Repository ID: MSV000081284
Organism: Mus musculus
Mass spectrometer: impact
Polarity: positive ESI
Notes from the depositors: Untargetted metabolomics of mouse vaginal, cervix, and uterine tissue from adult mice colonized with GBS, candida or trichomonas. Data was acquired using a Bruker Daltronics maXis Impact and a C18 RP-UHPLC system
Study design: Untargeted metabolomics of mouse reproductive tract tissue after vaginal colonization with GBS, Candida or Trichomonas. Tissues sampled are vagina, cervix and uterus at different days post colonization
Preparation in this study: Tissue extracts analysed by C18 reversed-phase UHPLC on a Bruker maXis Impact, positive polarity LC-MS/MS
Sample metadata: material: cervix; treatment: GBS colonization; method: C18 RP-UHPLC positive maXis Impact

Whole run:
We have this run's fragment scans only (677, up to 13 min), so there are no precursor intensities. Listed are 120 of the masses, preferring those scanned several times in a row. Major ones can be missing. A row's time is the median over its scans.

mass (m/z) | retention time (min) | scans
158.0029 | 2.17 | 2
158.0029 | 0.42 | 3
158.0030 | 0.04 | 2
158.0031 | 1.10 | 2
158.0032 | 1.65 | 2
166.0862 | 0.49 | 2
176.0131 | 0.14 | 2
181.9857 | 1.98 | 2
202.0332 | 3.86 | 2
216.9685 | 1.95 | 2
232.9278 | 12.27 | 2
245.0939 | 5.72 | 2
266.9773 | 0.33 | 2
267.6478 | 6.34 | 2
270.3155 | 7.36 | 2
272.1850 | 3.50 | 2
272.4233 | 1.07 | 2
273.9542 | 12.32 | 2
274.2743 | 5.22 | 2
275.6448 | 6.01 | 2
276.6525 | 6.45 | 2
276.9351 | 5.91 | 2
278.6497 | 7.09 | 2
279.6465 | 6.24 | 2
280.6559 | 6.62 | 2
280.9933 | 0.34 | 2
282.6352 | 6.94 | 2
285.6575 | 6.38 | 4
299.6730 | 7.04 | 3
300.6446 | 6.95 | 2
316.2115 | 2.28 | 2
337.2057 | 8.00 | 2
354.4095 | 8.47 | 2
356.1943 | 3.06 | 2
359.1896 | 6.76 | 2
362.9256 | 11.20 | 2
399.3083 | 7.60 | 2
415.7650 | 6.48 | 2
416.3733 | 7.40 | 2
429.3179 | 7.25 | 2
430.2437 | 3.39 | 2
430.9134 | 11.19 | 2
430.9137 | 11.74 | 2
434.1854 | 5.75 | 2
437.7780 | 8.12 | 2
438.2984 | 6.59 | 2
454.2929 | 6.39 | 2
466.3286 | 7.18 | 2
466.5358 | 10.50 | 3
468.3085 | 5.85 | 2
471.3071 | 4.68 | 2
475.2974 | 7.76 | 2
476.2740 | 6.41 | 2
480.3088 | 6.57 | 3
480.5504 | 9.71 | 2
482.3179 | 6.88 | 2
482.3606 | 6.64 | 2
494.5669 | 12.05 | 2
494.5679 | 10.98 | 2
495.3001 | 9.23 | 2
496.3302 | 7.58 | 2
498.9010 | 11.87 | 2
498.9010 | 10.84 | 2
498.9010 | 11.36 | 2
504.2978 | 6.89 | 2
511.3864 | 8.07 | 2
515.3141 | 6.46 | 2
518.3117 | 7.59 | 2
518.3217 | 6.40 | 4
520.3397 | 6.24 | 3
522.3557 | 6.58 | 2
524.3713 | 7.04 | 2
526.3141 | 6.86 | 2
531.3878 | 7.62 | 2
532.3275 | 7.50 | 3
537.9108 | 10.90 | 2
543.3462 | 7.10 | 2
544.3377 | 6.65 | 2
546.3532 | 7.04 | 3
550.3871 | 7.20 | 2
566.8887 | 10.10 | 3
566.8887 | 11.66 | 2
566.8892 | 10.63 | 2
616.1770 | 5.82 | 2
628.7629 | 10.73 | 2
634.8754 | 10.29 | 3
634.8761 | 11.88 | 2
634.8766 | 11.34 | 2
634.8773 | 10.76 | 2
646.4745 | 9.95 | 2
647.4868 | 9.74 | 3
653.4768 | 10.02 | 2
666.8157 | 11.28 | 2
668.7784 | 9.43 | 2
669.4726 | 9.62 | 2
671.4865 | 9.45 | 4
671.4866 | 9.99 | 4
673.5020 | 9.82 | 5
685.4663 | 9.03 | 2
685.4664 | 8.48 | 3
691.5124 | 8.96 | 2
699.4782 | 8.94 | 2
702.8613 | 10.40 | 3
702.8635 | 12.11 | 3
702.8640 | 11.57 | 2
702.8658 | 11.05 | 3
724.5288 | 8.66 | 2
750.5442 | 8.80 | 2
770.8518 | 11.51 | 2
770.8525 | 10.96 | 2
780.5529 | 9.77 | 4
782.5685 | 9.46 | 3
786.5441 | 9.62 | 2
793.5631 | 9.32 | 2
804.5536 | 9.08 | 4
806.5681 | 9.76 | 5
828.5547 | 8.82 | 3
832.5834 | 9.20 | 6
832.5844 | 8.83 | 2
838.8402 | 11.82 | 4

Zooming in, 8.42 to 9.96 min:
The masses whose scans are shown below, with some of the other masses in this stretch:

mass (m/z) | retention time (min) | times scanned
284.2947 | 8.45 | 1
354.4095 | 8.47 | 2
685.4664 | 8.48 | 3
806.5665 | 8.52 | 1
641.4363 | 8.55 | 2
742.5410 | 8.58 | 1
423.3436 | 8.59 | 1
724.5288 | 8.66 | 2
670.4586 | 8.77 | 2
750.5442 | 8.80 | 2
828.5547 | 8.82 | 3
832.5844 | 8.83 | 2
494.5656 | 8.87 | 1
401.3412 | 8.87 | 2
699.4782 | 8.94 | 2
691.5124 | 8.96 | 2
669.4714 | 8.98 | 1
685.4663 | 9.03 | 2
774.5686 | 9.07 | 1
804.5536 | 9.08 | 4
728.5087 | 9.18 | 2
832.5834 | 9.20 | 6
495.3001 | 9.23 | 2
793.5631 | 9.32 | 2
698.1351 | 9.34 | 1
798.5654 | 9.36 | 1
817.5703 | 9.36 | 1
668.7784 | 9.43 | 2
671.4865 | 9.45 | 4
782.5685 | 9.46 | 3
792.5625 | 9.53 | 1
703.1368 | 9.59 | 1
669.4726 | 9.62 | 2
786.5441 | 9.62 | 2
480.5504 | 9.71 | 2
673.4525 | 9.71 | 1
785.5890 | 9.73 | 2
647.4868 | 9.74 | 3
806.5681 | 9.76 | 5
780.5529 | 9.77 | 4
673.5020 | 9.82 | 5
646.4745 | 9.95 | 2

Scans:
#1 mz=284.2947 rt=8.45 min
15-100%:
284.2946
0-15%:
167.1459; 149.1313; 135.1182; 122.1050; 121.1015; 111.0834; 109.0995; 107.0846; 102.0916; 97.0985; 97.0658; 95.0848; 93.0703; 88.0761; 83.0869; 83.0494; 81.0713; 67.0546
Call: C18H38NO+; most likely C18H37NO as [M+H]+. No structure assigned.

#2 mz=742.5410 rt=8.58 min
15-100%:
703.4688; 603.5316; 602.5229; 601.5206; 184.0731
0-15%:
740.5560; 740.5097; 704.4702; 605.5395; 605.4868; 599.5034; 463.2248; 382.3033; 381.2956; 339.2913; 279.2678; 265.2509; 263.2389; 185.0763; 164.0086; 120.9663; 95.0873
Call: Best ion formula, uncertain: C41H77NO8P+. A better scan would help confirm this. Estimated probability 0.89.

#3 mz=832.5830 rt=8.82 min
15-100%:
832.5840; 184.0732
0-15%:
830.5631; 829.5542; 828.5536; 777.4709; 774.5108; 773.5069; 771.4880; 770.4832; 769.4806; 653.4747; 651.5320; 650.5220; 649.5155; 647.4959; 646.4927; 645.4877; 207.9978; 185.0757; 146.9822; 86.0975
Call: C48H83NO8P+; most likely C48H82NO8P as [M+H]+. No structure assigned. Estimated probability 0.91. Class: Glycerophospholipids. A better scan would help confirm this.

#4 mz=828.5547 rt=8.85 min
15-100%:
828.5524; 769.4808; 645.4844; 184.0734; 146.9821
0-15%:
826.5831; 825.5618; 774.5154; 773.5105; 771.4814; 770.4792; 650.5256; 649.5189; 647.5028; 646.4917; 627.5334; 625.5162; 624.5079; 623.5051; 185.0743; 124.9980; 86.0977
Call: Best ion formula, uncertain: C46H80NNaO8P+. Estimated probability 0.89.

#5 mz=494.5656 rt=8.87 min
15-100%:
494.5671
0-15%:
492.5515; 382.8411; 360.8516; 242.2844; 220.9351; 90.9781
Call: Best ion formula, uncertain: C34H72N+.

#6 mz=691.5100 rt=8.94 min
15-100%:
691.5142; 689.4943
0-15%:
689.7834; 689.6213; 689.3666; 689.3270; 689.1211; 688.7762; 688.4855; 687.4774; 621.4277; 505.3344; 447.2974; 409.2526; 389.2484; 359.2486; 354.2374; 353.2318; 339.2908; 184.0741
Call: Best ion formula, uncertain: C39H72NaO8+. A better scan would help confirm this.

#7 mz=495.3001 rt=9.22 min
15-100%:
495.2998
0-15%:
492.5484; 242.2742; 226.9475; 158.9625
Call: The ion is C29H45NaO3P+. This ion alone may not settle the call.

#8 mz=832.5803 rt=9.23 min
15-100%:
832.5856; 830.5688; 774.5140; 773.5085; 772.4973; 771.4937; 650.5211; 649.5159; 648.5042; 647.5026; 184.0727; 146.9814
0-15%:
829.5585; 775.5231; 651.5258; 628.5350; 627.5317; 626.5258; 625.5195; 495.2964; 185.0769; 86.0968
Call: Losses from the precursor: C3H9N to 773.5085. Best ion formula, uncertain: C46H84NNaO8P+. This ion alone may not settle the call. Estimated probability 0.84.

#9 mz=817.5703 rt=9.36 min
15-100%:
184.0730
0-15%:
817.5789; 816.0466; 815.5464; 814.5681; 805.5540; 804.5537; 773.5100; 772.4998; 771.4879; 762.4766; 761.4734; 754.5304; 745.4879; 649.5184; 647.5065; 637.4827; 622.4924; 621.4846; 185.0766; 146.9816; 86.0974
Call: Best ion formula, uncertain: C43H82N2O10P+. This ion alone may not settle the call. Estimated probability 0.55.

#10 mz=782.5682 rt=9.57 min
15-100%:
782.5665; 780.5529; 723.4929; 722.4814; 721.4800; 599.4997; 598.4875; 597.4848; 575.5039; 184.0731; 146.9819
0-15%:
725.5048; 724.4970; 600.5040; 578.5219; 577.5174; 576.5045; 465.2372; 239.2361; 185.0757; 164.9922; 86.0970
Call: Best ion formula, uncertain: C42H82NNaO8P+. Estimated probability 0.86.

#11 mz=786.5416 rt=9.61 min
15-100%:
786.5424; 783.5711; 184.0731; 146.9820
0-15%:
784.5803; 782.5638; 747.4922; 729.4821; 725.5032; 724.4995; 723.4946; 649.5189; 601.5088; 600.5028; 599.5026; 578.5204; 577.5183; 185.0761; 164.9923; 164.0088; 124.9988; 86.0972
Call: Best ion formula, uncertain: C46H77NO7P+. Estimated probability 0.54.

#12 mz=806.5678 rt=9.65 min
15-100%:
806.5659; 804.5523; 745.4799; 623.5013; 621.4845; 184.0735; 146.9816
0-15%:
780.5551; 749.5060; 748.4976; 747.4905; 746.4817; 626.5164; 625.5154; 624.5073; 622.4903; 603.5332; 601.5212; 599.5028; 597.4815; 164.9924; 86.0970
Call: C46H81NO8P+; most likely C46H80NO8P as [M+H]+. No structure assigned.

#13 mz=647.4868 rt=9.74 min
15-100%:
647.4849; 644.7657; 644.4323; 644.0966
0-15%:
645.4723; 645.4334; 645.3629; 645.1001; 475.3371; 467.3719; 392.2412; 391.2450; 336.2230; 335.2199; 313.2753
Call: Best ion formula, uncertain: C37H68NaO7+. A better scan would help confirm this.

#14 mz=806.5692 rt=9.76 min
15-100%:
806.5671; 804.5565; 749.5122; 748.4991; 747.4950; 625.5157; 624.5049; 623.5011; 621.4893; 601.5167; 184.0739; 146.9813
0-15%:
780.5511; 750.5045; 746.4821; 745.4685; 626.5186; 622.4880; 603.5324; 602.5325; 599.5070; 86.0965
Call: C46H81NO8P+; most likely C46H80NO8P as [M+H]+. No structure assigned.

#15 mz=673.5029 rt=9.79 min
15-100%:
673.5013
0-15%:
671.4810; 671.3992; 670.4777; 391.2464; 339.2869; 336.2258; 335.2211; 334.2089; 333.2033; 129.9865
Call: Best ion formula, uncertain: C39H70NaO7+. A better scan would help confirm this.

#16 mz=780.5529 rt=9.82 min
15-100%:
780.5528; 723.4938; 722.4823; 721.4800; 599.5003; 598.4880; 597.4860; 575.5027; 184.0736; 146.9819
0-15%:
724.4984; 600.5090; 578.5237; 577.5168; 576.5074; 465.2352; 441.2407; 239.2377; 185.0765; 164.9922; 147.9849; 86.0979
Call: Losses from the precursor: C3H9N to 721.4800. A weak lead: PC 34:2, C42H80NO8P, [M+Na]+. Estimated probability 0.52.

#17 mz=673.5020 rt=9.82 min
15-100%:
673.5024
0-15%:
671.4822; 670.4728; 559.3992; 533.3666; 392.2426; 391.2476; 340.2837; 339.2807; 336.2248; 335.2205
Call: C39H70NaO7+; most likely C39H70O7 as [M+Na]+. No structure assigned. A better scan would help confirm this. Estimated probability 0.73.

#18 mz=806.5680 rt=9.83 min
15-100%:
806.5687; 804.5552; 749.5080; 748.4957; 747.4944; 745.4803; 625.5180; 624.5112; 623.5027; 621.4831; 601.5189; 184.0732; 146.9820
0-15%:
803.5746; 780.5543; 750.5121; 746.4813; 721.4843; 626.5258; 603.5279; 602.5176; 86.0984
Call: Losses from the precursor: C3H9N to 747.4944. The ion is C46H81NO8P+. A better scan would help confirm this.

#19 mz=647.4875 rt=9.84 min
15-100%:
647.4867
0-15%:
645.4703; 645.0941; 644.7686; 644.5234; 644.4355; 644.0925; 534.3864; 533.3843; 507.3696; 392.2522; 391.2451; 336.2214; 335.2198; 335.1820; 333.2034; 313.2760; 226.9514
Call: C37H68NaO7+; most likely C37H68O7 as [M+Na]+. No structure assigned.

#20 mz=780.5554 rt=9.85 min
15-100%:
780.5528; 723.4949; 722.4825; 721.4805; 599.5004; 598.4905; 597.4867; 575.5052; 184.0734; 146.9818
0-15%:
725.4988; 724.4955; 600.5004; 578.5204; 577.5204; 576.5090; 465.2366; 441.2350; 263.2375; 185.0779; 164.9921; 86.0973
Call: Best ion formula, uncertain: C44H79NO8P+. A better scan would help confirm this.

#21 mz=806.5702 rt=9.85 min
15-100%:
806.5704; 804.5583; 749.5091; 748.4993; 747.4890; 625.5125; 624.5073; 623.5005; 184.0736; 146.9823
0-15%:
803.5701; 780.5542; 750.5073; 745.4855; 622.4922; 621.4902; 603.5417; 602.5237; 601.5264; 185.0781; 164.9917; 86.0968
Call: The ion is C46H81NO8P+.

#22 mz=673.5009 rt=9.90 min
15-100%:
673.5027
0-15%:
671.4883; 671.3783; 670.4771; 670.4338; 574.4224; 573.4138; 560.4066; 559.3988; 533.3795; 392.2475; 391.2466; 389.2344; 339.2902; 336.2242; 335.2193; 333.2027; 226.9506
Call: Best ion formula, uncertain: C39H70NaO7+. Estimated probability 0.84.

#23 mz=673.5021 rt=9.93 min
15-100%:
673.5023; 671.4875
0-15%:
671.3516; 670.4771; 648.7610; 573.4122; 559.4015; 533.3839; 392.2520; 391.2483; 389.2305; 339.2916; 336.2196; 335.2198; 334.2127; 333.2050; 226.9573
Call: Best ion formula, uncertain: C39H70NaO7+. A better scan would help confirm this.

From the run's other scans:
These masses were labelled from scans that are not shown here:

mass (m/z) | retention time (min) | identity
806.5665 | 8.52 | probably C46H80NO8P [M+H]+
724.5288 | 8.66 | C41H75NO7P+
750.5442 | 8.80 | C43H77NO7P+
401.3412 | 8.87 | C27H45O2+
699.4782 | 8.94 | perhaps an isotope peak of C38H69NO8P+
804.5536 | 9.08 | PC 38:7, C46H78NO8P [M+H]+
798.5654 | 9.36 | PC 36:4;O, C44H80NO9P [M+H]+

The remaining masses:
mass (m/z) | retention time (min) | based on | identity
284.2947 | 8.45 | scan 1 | probably C18H37NO [M+H]+
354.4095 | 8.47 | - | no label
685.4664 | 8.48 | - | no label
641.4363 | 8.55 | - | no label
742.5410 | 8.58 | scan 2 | tentatively C41H77NO8P+
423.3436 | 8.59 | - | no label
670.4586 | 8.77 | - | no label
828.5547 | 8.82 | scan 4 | tentatively C46H80NNaO8P+
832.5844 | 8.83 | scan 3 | probably C48H82NO8P [M+H]+
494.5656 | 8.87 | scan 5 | tentatively C34H72N+
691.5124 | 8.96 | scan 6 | tentatively C39H72NaO8+
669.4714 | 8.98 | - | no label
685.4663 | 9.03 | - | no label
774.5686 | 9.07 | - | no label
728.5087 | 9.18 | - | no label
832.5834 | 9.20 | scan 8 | tentatively C46H84NNaO8P+
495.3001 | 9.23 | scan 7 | probably C29H45NaO3P+
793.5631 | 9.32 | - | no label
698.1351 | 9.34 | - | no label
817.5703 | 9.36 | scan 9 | tentatively C43H82N2O10P+
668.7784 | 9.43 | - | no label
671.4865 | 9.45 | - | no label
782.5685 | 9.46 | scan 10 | tentatively C42H82NNaO8P+
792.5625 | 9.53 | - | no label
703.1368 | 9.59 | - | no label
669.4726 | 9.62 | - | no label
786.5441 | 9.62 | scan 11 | tentatively C46H77NO7P+
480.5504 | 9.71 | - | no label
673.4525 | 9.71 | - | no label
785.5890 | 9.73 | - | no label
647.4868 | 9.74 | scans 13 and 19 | probably C37H68O7 [M+Na]+
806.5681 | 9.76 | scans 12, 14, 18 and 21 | probably C46H80NO8P [M+H]+
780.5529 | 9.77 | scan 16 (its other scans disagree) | tentatively PC 34:2, C42H80NO8P [M+Na]+
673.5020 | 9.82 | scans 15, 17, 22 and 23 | probably C39H70O7 [M+Na]+
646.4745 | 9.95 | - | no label